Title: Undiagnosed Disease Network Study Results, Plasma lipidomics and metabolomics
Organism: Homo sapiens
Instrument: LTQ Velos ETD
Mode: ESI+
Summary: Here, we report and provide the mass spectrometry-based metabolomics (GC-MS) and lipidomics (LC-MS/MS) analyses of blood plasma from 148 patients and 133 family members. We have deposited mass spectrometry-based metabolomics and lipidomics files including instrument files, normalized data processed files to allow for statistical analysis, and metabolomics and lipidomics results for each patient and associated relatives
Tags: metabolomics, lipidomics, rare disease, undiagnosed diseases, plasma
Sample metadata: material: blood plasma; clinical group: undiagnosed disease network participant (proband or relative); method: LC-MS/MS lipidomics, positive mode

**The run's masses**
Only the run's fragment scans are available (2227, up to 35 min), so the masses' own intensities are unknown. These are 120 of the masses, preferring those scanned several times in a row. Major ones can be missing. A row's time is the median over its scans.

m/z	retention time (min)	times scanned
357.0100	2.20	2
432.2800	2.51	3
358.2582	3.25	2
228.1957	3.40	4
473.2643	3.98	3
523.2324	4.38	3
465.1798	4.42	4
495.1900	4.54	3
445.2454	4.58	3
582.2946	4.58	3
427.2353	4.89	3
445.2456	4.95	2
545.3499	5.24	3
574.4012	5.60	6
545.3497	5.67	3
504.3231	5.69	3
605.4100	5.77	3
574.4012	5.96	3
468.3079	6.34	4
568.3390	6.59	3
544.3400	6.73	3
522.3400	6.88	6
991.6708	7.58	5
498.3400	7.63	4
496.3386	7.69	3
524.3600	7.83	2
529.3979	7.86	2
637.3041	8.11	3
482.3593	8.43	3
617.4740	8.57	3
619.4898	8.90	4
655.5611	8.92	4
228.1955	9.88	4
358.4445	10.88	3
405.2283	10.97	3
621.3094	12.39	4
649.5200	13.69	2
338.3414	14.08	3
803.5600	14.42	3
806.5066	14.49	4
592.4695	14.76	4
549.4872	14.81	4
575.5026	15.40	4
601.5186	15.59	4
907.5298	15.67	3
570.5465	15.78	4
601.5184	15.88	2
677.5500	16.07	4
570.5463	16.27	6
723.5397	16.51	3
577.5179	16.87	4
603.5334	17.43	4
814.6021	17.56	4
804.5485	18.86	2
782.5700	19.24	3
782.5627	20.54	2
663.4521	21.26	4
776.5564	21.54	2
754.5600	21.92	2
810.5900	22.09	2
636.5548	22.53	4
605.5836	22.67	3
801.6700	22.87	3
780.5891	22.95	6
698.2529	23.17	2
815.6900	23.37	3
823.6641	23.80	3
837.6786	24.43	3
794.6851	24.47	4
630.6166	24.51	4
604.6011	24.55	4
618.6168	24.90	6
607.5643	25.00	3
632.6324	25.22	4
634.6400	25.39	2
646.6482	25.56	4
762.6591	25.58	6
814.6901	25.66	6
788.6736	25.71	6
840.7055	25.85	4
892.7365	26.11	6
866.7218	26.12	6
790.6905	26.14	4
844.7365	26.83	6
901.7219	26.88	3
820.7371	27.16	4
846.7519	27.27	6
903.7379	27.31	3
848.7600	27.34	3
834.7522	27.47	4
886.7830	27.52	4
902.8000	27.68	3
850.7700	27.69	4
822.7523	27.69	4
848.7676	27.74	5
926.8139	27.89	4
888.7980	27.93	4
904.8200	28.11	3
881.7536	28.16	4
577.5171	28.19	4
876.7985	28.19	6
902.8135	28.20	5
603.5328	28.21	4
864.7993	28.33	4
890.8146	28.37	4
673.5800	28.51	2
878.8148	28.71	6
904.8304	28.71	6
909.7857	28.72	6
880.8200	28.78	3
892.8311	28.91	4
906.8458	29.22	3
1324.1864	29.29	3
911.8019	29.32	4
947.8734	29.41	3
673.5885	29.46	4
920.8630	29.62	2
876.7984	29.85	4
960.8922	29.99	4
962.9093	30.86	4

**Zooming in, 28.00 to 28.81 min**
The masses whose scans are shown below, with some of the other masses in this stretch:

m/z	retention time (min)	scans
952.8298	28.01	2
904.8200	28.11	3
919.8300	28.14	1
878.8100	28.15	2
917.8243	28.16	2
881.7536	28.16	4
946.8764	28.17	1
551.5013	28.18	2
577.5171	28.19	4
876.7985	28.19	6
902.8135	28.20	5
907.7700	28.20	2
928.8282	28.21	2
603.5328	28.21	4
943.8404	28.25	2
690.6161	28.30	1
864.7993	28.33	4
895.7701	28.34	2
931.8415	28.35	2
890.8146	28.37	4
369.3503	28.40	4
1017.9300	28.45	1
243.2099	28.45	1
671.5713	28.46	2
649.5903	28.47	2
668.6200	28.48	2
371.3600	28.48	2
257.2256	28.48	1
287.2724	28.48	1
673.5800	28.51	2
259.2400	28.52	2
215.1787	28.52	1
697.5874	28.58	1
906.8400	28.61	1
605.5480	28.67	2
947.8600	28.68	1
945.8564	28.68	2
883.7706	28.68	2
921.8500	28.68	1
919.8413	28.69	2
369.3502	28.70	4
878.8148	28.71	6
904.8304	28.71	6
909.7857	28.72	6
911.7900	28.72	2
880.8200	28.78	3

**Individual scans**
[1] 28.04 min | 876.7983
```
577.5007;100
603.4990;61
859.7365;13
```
Ion formula C55H106NO6+; adduct and structure open. A better scan would help confirm this.

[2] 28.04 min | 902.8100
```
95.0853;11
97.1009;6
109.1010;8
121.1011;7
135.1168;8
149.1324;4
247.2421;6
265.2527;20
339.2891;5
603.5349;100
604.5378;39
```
triacylglycerol; TG 54:3; C57H104O6; [M+NH4]+.
Annotated peaks:
95.0853 = C7H11+
97.1009 = C7H13+
109.1010 = C8H13+
121.1011 = C9H13+
135.1168 = C10H15+
149.1324 = C11H17+
247.2421 = C18H31+
265.2527 = C18H33O+
339.2891 = C21H39O3+
603.5349 = C39H71O4+

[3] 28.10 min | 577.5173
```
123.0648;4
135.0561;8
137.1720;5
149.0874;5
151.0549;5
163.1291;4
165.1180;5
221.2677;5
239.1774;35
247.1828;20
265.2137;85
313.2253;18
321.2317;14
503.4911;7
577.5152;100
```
Ion formula probably C37H69O4+. A better scan would help confirm this.

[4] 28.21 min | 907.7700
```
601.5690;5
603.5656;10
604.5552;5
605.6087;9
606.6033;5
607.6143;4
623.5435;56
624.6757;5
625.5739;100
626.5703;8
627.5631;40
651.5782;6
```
Appears at about the same time as scan 2, and together they fit one molecule, C57H104O6, as [M+NH4]+ there and [M+Na]+ here. The ion is then C57H104NaO6+.
Annotated peaks:
603.5656 = C38H76NaO3+
625.5739 = C39H77O5+

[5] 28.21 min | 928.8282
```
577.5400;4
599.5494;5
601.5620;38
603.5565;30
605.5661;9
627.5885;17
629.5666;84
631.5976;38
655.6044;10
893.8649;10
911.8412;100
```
Ion formula C59H110NO6+; adduct and structure open. A better scan would help confirm this.

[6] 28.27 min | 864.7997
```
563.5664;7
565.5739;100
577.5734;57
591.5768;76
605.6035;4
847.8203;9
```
Ion formula C54H106NO6+; adduct and structure open. A better scan would help confirm this.

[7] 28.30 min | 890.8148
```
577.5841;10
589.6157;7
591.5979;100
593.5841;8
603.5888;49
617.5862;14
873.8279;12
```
Ion formula C56H108NO6+; adduct and structure open. A better scan would help confirm this.

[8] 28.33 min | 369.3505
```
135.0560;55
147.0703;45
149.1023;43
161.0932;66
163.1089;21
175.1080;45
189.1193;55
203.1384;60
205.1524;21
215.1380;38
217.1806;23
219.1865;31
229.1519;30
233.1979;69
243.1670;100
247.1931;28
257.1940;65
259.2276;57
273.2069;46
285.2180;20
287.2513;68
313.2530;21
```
Ion formula C27H45+; adduct and structure open. A better scan would help confirm this. Some main peaks are unassigned, so the spectrum may be mixed.

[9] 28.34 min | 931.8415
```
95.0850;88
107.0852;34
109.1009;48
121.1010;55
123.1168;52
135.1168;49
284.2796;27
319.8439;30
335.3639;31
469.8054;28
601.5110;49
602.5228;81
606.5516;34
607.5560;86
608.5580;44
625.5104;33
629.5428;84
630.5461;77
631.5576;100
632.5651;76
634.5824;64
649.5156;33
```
Ion formula probably C58H111N2O6+. Another ion of the same compound would help confirm this.

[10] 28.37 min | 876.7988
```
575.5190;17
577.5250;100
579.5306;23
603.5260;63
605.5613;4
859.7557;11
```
Ion formula probably C55H106NO6+. A better scan would help confirm this.

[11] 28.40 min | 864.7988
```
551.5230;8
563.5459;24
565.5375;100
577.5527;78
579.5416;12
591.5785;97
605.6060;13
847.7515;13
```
Ion formula C54H106NO6+; adduct and structure open. A better scan would help confirm this.

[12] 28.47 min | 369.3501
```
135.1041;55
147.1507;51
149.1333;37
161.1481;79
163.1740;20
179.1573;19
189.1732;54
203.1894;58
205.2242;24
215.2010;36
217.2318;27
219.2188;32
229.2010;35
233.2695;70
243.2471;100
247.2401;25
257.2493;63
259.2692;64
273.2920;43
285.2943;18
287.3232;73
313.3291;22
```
Ion formula C27H45+; adduct and structure open. A better scan would help confirm this. Some main peaks are unassigned, so the spectrum may be mixed.

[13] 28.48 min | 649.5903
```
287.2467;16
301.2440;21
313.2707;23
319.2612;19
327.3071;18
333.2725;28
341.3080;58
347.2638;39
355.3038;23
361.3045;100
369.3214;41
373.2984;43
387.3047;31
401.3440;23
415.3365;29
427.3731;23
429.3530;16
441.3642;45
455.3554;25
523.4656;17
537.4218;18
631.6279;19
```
Ion formula probably C45H77O2+. A better scan would help confirm this. Some main peaks are unassigned, so the spectrum may be mixed.

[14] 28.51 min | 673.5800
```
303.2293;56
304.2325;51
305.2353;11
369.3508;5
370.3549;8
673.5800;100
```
Ion formula probably C45H76NaO2+. What was isolated is the M+2 isotope of that ion.

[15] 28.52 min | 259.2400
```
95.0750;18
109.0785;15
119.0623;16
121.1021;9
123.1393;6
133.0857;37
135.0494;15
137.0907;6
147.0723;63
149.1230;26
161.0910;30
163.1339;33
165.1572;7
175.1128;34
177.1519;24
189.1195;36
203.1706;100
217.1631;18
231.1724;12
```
Ion formula C19H31+; adduct and structure open. A better scan would help confirm this. Some main peaks are unassigned, so the spectrum may be mixed.

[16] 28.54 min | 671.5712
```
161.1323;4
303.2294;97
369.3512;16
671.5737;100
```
A weak lead: CE 18:2, C45H76O2, [M+Na]+. Confidence 0.58.
Annotated peaks:
161.1323 = C12H17+
303.2294 = C18H32NaO2+
369.3512 = C27H45+
671.5737 = precursor

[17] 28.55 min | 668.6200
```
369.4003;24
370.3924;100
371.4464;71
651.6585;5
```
Ion formula probably C41H82NO5+. A better scan would help confirm this.

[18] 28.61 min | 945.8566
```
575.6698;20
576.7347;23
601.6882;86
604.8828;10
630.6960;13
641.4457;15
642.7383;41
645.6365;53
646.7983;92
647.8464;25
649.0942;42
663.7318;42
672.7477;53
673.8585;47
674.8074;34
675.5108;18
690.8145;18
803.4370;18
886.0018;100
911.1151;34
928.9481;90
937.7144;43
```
Ion formula probably C59H113N2O6+. Another ion of the same compound would help confirm this.

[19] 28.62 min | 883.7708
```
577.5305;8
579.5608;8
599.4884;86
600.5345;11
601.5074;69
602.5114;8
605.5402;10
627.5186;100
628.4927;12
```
Ion formula probably C55H104NaO6+. A better scan would help confirm this. Some main peaks are unassigned, so the spectrum may be mixed.

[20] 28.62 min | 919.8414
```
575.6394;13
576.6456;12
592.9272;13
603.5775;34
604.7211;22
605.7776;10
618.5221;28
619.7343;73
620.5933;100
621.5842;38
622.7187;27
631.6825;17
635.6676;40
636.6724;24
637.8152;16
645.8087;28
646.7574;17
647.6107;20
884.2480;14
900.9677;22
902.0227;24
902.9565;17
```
Ion formula probably C57H111N2O6+. Another ion of the same compound would help confirm this.

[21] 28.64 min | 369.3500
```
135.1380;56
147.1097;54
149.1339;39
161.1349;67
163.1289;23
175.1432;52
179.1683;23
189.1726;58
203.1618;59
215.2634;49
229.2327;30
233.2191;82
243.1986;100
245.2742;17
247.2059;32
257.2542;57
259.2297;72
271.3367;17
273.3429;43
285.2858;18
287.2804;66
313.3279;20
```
Ion formula C27H45+; adduct and structure open. A better scan would help confirm this. Some main peaks are unassigned, so the spectrum may be mixed.

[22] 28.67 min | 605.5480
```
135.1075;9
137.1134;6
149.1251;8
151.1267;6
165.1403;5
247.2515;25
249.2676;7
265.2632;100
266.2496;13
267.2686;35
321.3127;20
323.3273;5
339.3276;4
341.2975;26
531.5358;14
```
Ion formula C39H73O4+; adduct and structure open. A better scan would help confirm this.

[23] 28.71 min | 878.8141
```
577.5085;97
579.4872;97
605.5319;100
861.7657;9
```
Ion formula C55H108NO6+; adduct and structure open. Confidence 0.94. Likely class: Glycerolipids.
Annotated peaks:
577.5085 = C36H67NO4+•
579.4872 = C35H65NO5+•

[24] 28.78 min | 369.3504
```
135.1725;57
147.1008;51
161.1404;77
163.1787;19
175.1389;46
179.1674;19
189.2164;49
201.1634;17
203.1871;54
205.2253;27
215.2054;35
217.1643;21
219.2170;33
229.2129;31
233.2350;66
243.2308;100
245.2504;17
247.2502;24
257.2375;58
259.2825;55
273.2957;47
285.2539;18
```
Ion formula C27H45+; adduct and structure open. A better scan would help confirm this. Some main peaks are unassigned, so the spectrum may be mixed.

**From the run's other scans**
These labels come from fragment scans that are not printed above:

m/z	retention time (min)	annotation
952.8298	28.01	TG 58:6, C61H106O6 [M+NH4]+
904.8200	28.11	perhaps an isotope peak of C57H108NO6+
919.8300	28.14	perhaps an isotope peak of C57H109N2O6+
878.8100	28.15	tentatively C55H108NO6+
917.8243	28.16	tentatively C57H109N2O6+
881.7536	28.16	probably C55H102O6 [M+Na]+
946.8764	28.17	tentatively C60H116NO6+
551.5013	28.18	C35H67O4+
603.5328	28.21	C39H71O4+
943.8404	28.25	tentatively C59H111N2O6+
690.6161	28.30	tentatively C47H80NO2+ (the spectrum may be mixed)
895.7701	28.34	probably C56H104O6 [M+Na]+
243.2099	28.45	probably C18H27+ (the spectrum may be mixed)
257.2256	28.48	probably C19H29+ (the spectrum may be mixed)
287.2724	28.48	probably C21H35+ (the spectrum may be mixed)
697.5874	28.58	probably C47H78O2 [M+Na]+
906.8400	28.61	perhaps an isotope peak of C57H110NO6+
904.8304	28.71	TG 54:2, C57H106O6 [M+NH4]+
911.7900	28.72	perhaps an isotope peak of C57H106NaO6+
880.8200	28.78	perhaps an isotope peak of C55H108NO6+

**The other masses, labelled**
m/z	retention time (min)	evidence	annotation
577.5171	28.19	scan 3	tentatively C37H69O4+
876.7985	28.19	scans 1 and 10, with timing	probably [M+NH4]+ of the molecule that gives 881.7536 (C55H102O6)
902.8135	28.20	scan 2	TG 54:3, C57H104O6 [M+NH4]+
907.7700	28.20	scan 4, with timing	probably [M+Na]+ of the molecule that gives 902.8135 (TG 54:3)
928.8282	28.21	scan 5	probably C59H110NO6+
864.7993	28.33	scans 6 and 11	probably C54H106NO6+
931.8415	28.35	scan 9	tentatively C58H111N2O6+
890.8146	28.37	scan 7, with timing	probably [M+NH4]+ of the molecule that gives 895.7701 (C56H104O6)
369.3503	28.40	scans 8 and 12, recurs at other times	probably C27H45+ (the spectrum may be mixed) (perhaps background, or a peak's tail)
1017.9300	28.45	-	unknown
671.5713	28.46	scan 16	tentatively CE 18:2, C45H76O2 [M+Na]+
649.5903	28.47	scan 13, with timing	probably [M+H]+ of the molecule that gives 671.5713 (tentatively CE 18:2)
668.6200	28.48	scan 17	tentatively C41H82NO5+
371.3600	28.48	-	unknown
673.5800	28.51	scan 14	perhaps an isotope peak of C45H76NaO2+
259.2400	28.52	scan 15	probably C19H31+ (the spectrum may be mixed)
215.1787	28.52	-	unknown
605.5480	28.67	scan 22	probably C39H73O4+
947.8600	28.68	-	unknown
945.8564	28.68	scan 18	tentatively C59H113N2O6+
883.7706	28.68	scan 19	tentatively C55H104NaO6+ (the spectrum may be mixed)
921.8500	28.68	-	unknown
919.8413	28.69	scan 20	tentatively C57H111N2O6+
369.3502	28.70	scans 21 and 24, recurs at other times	probably C27H45+ (the spectrum may be mixed) (perhaps background, or a peak's tail)
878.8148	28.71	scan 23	C55H108NO6+
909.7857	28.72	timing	probably [M+Na]+ of the molecule that gives 904.8304 (TG 54:2)

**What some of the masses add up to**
- At 28.16 min, 2 masses probably come from one molecule, C55H102O6: 881.7536 [M+Na]+ and 876.7985 [M+NH4]+.
- At 28.20 min, 2 masses probably come from one molecule, TG 54:3 (C57H104O6): 902.8135 [M+NH4]+ and 907.7700 [M+Na]+.
- At 28.34 min, 2 masses probably come from one molecule, C56H104O6: 895.7701 [M+Na]+ and 890.8146 [M+NH4]+.
- At 28.46 min, 2 masses probably come from one molecule, tentatively CE 18:2 (C45H76O2): 671.5713 [M+Na]+ and 649.5903 [M+H]+.
- At 28.71 min, 2 masses probably come from one molecule, TG 54:2 (C57H106O6): 904.8304 [M+NH4]+ and 909.7857 [M+Na]+.